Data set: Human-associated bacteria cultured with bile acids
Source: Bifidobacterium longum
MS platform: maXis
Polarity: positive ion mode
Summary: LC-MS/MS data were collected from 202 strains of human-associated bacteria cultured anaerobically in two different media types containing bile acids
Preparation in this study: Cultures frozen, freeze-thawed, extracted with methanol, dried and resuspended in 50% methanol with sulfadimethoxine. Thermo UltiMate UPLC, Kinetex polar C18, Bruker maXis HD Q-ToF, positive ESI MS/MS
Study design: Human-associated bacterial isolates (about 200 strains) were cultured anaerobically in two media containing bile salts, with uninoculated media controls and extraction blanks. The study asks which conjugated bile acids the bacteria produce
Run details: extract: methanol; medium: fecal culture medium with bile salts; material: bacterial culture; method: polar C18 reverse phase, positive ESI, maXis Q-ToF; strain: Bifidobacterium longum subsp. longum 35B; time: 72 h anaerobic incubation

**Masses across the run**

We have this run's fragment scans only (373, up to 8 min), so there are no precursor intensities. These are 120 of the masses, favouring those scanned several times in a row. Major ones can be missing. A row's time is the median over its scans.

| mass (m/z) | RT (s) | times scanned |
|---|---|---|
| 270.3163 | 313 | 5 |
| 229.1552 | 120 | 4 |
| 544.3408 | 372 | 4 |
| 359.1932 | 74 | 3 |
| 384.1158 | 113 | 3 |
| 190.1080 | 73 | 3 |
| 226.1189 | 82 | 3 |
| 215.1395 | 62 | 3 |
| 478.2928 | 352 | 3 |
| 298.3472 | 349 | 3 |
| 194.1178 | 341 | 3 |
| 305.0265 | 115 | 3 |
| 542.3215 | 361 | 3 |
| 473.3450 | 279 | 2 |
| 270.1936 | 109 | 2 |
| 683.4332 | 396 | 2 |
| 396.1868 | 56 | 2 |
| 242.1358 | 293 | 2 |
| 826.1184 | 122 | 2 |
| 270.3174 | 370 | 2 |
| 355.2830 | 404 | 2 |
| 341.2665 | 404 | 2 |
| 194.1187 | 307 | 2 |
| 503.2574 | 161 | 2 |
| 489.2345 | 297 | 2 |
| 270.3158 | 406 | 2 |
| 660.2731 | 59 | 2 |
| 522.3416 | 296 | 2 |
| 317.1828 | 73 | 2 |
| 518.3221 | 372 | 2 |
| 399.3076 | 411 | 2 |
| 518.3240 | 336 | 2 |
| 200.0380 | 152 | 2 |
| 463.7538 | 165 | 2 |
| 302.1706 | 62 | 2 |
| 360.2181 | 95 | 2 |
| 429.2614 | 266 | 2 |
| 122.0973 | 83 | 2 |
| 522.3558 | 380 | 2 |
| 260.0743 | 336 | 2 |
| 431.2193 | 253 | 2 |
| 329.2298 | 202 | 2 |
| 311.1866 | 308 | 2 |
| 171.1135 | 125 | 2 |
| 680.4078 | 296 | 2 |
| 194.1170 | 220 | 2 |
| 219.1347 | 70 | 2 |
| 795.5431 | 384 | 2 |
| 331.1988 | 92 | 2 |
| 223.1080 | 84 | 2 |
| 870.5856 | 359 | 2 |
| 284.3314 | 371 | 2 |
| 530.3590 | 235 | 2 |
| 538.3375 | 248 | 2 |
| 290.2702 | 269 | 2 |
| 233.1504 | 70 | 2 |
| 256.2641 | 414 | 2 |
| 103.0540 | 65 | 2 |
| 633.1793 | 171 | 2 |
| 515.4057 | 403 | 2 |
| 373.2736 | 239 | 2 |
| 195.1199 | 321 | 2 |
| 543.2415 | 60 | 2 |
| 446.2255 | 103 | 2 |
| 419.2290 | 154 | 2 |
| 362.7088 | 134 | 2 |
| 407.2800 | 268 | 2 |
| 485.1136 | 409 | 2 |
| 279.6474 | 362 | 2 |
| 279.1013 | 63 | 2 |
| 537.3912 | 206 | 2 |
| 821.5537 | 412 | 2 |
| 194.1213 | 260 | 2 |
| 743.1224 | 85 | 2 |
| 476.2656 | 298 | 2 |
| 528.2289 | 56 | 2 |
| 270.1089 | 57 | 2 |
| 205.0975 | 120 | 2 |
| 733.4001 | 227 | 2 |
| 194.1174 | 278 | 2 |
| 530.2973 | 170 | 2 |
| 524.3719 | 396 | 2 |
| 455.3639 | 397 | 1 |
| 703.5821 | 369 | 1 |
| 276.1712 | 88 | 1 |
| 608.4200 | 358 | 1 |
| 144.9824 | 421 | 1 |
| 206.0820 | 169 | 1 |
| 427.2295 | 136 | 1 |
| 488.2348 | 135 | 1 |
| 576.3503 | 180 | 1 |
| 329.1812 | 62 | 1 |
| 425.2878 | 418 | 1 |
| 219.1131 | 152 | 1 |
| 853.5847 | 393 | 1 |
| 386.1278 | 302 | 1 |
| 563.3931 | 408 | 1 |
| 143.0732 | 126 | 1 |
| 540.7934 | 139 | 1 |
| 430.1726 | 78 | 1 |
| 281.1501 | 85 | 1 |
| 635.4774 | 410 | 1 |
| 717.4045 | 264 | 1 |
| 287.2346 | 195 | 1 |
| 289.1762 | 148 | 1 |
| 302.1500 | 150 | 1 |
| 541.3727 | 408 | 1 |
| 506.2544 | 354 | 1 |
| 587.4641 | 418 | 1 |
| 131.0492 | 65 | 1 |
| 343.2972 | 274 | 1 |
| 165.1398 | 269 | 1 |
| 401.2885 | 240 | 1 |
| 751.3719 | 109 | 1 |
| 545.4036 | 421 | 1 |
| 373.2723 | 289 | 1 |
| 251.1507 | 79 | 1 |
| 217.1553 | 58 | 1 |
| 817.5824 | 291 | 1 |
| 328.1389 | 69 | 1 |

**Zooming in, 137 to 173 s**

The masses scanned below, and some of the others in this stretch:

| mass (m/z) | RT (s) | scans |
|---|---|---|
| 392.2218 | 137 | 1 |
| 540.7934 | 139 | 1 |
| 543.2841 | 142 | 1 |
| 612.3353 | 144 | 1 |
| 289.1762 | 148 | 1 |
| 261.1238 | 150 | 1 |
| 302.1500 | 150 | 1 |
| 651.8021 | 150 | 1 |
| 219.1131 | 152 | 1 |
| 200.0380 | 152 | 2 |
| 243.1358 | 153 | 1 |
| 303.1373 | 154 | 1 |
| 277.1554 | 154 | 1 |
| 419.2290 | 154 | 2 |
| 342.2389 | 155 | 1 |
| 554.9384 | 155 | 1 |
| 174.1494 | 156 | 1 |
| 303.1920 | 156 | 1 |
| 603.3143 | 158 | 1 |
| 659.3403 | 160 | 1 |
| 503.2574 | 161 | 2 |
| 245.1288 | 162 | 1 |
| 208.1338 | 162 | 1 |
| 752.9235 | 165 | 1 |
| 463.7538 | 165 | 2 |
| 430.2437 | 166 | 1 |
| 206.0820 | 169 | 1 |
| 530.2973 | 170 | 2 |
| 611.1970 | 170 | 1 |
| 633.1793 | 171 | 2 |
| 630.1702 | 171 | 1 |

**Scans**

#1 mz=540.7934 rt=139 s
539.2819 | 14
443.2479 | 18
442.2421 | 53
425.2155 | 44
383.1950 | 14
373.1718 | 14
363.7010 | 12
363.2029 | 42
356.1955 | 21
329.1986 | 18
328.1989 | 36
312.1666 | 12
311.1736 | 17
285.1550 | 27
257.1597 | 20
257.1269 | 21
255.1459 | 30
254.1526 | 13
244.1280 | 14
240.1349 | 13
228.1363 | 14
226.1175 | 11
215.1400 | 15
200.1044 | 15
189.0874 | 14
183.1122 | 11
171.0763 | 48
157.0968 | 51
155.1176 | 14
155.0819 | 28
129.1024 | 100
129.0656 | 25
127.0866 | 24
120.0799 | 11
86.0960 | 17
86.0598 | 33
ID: By mass alone: 171.0763 C7H11N2O3+, 129.1024 C6H13N2O+, 129.0656 C5H9N2O2+, 120.0799 C8H10N+, 86.0960 C5H12N+, 86.0598 C4H8NO+. Commonly read as 86.0960 (leucine or isoleucine immonium), though other structures fit. Formula: undetermined. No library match.

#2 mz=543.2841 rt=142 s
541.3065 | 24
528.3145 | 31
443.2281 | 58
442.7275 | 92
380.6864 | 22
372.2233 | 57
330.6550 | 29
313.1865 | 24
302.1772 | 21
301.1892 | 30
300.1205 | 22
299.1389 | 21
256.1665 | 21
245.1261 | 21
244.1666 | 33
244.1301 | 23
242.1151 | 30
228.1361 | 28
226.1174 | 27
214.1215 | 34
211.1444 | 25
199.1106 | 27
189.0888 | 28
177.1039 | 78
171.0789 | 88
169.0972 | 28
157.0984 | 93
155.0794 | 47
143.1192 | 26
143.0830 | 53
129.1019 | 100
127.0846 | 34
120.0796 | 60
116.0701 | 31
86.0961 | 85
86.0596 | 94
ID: By mass alone: 116.0701 C5H10NO2+, 86.0961 C5H12N+, 86.0596 C4H8NO+. Commonly read as 86.0961 (leucine or isoleucine immonium), though other structures fit. Formula: undetermined. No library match.

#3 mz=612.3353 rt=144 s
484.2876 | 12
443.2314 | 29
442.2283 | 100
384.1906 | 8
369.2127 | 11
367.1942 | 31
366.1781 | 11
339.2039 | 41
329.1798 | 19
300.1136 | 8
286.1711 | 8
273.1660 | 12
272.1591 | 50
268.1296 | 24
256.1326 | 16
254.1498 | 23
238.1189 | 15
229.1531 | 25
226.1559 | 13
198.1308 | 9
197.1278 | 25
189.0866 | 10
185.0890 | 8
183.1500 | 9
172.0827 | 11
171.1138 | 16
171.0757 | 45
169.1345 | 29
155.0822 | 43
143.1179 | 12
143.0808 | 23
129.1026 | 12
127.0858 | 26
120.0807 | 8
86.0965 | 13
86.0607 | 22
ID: Best ion formula, uncertain: C27H46N7O9+.
Assigned peaks:
86.0607 = C4H8NO+
86.0965 = C5H12N+
120.0807 = C8H10N+
127.0858 = C6H11N2O+
129.1026 = C6H13N2O+
143.0808 = C6H11N2O2+
143.1179 = C7H15N2O+
155.0822 = C7H11N2O2+
169.1345 = C9H17N2O+
171.0757 = C7H11N2O3+
172.0827 = C5H10N5O2+
183.1500 = C10H19N2O+
189.0866 = C7H13N2O4+
197.1278 = C10H17N2O2+
226.1559 = C11H20N3O2+
238.1189 = C11H16N3O3+
254.1498 = C12H20N3O3+
256.1326 = C16H18NO2+
273.1660 = C10H21N6O3+
286.1711 = C8H24N5O6+
366.1781 = C16H24N5O5+
442.2283 = C19H32N5O7+

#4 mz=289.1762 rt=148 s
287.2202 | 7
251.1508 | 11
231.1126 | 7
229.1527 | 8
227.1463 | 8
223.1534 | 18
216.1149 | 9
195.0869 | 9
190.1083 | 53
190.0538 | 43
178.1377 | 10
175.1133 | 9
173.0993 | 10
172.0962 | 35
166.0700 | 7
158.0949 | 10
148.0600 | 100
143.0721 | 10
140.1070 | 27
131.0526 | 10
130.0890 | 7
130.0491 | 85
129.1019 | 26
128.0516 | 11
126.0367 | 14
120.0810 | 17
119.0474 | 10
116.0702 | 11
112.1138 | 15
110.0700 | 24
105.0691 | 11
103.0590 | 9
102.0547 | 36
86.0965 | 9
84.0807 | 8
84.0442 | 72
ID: Best ion formula, uncertain: C13H25N2O5+.
Assigned peaks:
84.0442 = C4H6NO+
84.0807 = C5H10N+
86.0965 = C5H12N+
102.0547 = C4H8NO2+
105.0691 = C8H9+
116.0702 = C5H10NO2+
120.0810 = C8H10N+
129.1019 = C6H13N2O+
130.0491 = C5H8NO3+
140.1070 = C8H14NO+
143.0721 = C10H9N+•
148.0600 = C5H10NO4+
166.0700 = C5H12NO5+
172.0962 = C8H14NO3+
190.1083 = C8H16NO4+ (loss of C5H9NO)
223.1534 = C10H23O5+ (loss of C3H2N2)

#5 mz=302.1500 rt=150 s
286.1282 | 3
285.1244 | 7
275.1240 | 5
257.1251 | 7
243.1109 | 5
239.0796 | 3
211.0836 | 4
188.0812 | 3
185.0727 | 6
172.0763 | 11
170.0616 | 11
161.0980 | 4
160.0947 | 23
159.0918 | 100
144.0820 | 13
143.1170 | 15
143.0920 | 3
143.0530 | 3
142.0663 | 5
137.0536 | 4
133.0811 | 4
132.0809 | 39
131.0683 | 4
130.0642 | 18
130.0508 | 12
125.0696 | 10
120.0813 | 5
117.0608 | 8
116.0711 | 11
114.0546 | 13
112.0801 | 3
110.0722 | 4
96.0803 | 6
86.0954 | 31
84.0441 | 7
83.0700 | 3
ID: Likely trp-pro, NC(Cc1c[nH]c2ccccc12)C(=O)N1CCCC1C(=O)O or a close isomer (C16H19N3O3, [M+H]+). Likely class: Carboxylic acids and derivatives.
Assigned peaks:
84.0441 = C4H6NO+
86.0954 = C5H12N+
96.0803 = C6H10N+
114.0546 = C5H8NO2+
116.0711 = C5H10NO2+
120.0813 = C8H10N+
130.0508 = C5H8NO3+
130.0642 = C9H8N+
132.0809 = C9H10N+
143.1170 = C7H15N2O+
159.0918 = C10H11N2+
172.0763 = C11H10NO+
285.1244 = C16H17N2O3+ (loss of NH3)

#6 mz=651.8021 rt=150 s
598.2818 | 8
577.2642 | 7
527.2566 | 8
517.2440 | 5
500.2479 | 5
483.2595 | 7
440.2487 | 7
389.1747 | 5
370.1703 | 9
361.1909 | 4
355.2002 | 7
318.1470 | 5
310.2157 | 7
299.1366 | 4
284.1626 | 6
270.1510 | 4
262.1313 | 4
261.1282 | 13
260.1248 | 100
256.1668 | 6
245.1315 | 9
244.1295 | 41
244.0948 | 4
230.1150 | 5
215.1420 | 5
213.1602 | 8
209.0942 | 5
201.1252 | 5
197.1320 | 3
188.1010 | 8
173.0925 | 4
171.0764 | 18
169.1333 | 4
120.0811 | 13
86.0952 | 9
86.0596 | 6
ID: By mass alone: 120.0811 C8H10N+, 86.0596 C4H8NO+. Formula: undetermined. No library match.

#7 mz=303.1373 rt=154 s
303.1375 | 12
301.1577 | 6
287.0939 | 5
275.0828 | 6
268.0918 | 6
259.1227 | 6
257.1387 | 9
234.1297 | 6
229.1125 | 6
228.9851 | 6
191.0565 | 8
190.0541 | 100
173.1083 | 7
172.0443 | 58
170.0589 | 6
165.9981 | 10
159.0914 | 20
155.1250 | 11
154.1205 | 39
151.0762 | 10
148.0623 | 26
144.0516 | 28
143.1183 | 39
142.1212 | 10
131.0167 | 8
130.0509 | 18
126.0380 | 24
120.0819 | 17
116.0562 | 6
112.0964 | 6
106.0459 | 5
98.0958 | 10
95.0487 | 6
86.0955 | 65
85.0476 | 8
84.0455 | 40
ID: Best ion formula, uncertain: C13H23N2O4S+.
Assigned peaks:
86.0955 = C5H12N+
95.0487 = C6H7O+
98.0958 = C6H12N+
126.0380 = C6H8NS+
131.0167 = C5H7O2S+
143.1183 = C7H15N2O+
148.0623 = C8H8N2O+•
151.0762 = C9H11O2+
159.0914 = C10H11N2+
173.1083 = C11H13N2+
190.0541 = C7H12NO3S+
303.1375 = C13H23N2O4S+ (precursor)

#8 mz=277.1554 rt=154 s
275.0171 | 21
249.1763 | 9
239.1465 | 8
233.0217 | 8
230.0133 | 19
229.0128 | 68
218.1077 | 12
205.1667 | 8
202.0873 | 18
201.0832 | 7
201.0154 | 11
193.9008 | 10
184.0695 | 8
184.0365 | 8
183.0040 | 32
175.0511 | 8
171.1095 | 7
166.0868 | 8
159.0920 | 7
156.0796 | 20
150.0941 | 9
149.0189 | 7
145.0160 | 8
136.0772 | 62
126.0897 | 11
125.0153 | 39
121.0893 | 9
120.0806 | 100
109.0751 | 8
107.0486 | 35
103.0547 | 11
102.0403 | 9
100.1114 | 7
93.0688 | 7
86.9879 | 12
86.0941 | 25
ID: The ion is C15H21N2O3+. This scan alone may not settle the call. Much of the strong signal is not assigned to this ion.

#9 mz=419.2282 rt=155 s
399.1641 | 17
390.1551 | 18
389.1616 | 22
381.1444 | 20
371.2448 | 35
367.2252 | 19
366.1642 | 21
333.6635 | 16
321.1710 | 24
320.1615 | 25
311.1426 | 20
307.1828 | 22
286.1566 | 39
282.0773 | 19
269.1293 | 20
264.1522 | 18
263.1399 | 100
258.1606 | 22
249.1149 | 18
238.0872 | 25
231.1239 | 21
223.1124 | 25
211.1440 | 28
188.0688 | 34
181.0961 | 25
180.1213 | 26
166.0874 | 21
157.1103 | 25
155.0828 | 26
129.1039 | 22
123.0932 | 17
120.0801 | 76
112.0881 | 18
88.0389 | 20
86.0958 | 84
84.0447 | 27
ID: C21H31N4O5+; most likely C21H30N4O5 as [M+H]+. No structure assigned. This scan alone may not settle the call.
Assigned peaks:
84.0447 = C4H6NO+
86.0958 = C5H12N+
88.0389 = C3H6NO2+
120.0801 = C8H10N+
181.0961 = C9H13N2O2+
211.1440 = C11H19N2O2+
223.1124 = C16H15O+
258.1606 = C15H20N3O+
263.1399 = C14H19N2O3+
264.1522 = C19H20O+•
269.1293 = C16H17N2O2+
320.1615 = C16H22N3O4+ (loss of C5H9NO)

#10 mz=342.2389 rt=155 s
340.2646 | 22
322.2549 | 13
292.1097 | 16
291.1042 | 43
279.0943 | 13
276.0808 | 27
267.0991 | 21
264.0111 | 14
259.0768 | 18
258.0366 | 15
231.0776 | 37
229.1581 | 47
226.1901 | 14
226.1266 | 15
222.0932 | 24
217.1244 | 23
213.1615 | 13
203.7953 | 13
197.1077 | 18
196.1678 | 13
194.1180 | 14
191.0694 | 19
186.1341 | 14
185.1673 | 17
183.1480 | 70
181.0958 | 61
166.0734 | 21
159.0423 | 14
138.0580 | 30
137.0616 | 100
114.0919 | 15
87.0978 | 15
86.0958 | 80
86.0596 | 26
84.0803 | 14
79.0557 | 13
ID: The ion is C17H32N3O4+. This scan alone may not settle the call. Much of the strong signal is not assigned to this ion.

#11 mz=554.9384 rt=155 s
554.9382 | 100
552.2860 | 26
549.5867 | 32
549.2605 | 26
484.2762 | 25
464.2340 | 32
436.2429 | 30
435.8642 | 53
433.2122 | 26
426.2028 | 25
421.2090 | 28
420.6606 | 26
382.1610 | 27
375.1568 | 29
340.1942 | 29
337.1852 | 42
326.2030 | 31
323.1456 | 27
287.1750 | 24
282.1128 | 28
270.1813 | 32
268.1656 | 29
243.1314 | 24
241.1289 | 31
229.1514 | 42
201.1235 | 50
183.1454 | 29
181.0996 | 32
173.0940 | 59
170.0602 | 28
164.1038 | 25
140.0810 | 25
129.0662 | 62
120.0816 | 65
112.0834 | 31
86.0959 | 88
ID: By mass alone: 140.0810 C6H10N3O+, 120.0816 C8H10N+, 86.0959 C5H12N+. Commonly read as 120.0816 (phenylalanine immonium), 86.0959 (leucine or isoleucine immonium), though other structures fit. Formula: undetermined. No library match.

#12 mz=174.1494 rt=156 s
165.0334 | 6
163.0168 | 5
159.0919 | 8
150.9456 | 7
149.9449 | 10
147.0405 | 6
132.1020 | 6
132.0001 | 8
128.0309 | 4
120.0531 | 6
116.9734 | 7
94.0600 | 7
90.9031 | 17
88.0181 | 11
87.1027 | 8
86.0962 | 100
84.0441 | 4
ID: C9H20NO2+; most likely C9H19NO2 as [M+H]+. No structure assigned. This scan alone may not settle the call.
Assigned peaks:
84.0441 = C4H6NO+
86.0962 = C5H12N+ (loss of C4H8O2)
132.1020 = C6H14NO2+ (loss of C3H6)

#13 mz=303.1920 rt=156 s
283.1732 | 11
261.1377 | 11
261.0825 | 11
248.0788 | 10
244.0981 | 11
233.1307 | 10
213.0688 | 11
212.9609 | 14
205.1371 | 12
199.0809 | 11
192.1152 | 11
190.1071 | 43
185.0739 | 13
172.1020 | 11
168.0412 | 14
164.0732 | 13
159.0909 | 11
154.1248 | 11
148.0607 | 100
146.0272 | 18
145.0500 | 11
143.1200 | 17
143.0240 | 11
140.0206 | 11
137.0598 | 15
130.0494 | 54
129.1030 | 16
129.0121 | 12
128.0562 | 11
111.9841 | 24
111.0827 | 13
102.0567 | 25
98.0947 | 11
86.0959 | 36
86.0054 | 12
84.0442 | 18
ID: C14H27N2O5+; most likely C14H26N2O5 as [M+H]+. No structure assigned.

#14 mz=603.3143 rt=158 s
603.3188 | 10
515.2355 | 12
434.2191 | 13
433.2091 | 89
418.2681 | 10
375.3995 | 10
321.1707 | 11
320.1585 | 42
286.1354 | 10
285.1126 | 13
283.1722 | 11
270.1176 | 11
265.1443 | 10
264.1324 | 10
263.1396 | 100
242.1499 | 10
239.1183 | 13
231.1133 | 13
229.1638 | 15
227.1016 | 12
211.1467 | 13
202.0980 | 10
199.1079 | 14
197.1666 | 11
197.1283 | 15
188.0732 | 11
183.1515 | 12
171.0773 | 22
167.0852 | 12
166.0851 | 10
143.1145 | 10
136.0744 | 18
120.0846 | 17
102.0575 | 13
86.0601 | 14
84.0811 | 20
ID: C29H43N6O8+; most likely C29H42N6O8 as [M+H]+. No structure assigned. Likely class: Carboxylic acids and derivatives. This scan alone may not settle the call.
Assigned peaks:
84.0811 = C5H10N+
86.0601 = C4H8NO+
136.0744 = C6H8N4+•
166.0851 = C7H10N4O+•
167.0852 = C13H11+
171.0773 = C7H11N2O3+
197.1283 = C10H17N2O2+
199.1079 = C9H15N2O3+
202.0980 = C11H12N3O+
227.1016 = C10H15N2O4+
231.1133 = C13H15N2O2+
239.1183 = C15H15N2O+
242.1499 = C11H20N3O3+
263.1396 = C14H19N2O3+
270.1176 = C9H20NO8+
283.1722 = C8H23N6O5+
433.2091 = C21H29N4O6+
434.2191 = C23H32NO7+
515.2355 = C25H33N5O7+•
603.3188 = C29H43N6O8+ (precursor)

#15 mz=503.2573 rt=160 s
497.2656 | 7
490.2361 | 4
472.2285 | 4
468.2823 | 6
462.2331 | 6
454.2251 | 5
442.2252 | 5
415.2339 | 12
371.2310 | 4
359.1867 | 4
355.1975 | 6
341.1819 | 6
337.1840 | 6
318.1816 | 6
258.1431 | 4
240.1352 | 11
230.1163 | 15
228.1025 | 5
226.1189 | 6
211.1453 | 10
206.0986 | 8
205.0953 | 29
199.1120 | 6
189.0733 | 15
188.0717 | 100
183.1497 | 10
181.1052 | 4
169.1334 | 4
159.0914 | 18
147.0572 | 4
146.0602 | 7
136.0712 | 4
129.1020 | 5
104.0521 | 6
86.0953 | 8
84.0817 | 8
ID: By mass alone: 159.0914 C10H11N2+, 84.0817 C5H10N+. Commonly read as 159.0914 (tryptophan immonium), though other structures fit. Formula candidates: C27H39N2O5S+, score 0.12. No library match.

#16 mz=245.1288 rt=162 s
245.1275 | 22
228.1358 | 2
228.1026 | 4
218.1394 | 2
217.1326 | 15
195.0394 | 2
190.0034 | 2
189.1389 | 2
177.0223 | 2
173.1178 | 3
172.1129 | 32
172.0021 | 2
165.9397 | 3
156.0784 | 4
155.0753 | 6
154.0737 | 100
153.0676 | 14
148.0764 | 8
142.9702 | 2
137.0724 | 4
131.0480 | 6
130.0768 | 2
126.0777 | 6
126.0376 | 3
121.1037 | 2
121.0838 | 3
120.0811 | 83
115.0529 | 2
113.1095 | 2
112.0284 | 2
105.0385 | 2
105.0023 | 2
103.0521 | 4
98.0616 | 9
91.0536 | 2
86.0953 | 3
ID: Likely cyclo(L-Phe-D-Pro), O=C1NC(Cc2ccccc2)C(=O)N2CCCC12 or a close isomer (C14H16N2O2, [M+H]+). Likely class: Carboxylic acids and derivatives.
Assigned peaks:
120.0811 = C8H10N+
148.0764 = C9H10NO+ (loss of C5H7NO)
154.0737 = C7H10N2O2+•
172.1129 = C12H14N+ (loss of C2H3NO2)
217.1326 = C13H17N2O+ (loss of CO)
245.1275 = C14H17N2O2+ (precursor)

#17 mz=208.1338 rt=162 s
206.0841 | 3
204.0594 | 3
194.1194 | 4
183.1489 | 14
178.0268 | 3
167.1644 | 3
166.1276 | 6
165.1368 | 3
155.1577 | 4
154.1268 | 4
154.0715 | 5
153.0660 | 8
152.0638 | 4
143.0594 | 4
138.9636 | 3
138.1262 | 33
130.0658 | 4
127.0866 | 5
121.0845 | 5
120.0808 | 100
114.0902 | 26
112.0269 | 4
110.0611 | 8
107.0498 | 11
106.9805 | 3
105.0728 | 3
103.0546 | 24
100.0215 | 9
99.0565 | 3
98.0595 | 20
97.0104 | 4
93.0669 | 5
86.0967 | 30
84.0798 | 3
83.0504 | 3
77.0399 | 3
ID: The ion is C12H18NO2+. This scan alone may not settle the call.
Assigned peaks:
86.0967 = C5H12N+
98.0595 = C5H8NO+
103.0546 = C8H7+
107.0498 = C7H7O+
120.0808 = C8H10N+ (loss of C4H8O2)

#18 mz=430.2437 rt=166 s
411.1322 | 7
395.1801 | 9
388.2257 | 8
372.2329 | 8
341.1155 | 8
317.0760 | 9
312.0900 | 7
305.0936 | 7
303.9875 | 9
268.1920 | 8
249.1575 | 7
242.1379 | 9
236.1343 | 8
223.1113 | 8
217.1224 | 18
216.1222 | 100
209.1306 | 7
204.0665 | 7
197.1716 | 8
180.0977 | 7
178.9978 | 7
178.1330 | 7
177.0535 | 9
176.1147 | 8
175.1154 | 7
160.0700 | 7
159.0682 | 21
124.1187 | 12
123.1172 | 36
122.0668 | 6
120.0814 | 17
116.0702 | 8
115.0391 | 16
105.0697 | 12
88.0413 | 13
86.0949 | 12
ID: Best ion formula, uncertain: C21H36NO8+.
Assigned peaks:
105.0697 = C8H9+
115.0391 = C5H7O3+
116.0702 = C5H10NO2+
120.0814 = C8H10N+
123.1172 = C9H15+
159.0682 = C10H9NO+•
204.0665 = C11H10NO3+
216.1222 = C10H18NO4+
217.1224 = C14H17O2+
223.1113 = C16H15O+
242.1379 = C12H20NO4+
268.1920 = C15H26NO3+

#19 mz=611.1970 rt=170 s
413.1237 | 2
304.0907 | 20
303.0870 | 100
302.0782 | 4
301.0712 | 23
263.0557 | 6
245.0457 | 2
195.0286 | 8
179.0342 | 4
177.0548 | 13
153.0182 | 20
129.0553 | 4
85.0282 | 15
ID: Putatively Hesperidin (C28H34O15, [M+H]+): COc1ccc(C2CC(=O)c3c(O)cc(OC4OC(COC5OC(C)C(O)C(O)C5O)C(O)C(O)C4O)cc3O2)cc1O The isomer Neohesperidin (COc1ccc(C2CC(=O)c3c(O)cc(OC4OC(CO)C(O)C(O)C4OC4OC(C)C(O)C(O)C4O)cc3O2)cc1O) fits about as well. (Phenylpropanoids and polyketides / Flavonoids).
Assigned peaks:
85.0282 = C4H5O2+
129.0553 = C6H9O3+
153.0182 = C7H5O4+
177.0548 = C10H9O3+
179.0342 = C9H7O4+
195.0286 = C9H7O5+
245.0457 = C13H9O5+
263.0557 = C13H11O6+
301.0712 = C16H13O6+
303.0870 = C16H15O6+
413.1237 = C22H21O8+

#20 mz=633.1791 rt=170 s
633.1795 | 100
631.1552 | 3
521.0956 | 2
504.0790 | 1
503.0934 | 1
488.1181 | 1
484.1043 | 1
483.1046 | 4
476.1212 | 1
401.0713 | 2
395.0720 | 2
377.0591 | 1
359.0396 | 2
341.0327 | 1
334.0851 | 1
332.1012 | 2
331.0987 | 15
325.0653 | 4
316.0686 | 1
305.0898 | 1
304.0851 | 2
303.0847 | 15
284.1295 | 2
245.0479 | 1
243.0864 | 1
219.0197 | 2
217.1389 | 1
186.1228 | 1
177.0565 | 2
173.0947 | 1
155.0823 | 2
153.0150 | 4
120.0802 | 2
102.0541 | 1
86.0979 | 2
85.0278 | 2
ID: Appears at about the same time as scan 19, and the two masses fit one molecule, C28H34O15, as [M+H]+ there and [M+Na]+ here. Going by this scan only: By mass alone: 120.0802 C8H10N+, 102.0541 C4H8NO2+, 85.0278 C4H5O2+. Formula: undetermined. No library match.

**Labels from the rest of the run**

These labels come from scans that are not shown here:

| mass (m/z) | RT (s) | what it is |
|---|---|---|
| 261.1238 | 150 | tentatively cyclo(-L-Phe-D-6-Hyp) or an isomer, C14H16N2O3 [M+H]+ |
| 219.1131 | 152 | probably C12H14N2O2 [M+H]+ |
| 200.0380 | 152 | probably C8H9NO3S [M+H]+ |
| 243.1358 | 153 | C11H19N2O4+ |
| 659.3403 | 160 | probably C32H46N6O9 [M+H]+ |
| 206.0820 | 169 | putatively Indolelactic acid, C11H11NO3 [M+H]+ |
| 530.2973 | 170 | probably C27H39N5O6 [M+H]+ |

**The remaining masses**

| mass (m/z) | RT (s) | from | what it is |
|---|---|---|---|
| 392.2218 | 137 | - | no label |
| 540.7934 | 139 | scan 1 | no label |
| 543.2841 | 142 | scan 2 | no label |
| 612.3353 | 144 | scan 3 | tentatively C27H46N7O9+ |
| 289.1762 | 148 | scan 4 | tentatively C13H25N2O5+ |
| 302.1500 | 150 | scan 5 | likely trp-pro or an isomer, C16H19N3O3 [M+H]+ |
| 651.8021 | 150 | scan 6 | no label |
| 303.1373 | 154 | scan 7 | tentatively C13H23N2O4S+ |
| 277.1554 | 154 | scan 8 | probably C15H21N2O3+ (the spectrum may be mixed) |
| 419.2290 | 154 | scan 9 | probably C21H30N4O5 [M+H]+ |
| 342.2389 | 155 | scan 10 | probably C17H32N3O4+ (the spectrum may be mixed) |
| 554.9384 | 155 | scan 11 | no label |
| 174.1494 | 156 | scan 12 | probably C9H19NO2 [M+H]+ |
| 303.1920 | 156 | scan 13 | probably C14H26N2O5 [M+H]+ |
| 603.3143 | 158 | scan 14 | probably C29H42N6O8 [M+H]+ |
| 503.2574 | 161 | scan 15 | no label |
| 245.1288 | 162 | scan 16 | likely cyclo(L-Phe-D-Pro) or an isomer, C14H16N2O2 [M+H]+ |
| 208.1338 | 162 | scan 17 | probably C12H18NO2+ |
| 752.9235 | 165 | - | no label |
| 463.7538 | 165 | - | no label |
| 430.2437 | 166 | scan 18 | tentatively C21H36NO8+ |
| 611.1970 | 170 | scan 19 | putatively Hesperidin or an isomer, C28H34O15 [M+H]+ |
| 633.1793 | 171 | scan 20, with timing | probably [M+Na]+ of the molecule that gives 611.1970 (putatively Hesperidin or an isomer) |
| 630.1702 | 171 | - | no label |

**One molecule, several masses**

- At 170 s, 2 masses probably come from one molecule, putatively Hesperidin or an isomer (C28H34O15): 611.1970 [M+H]+ and 633.1793 [M+Na]+.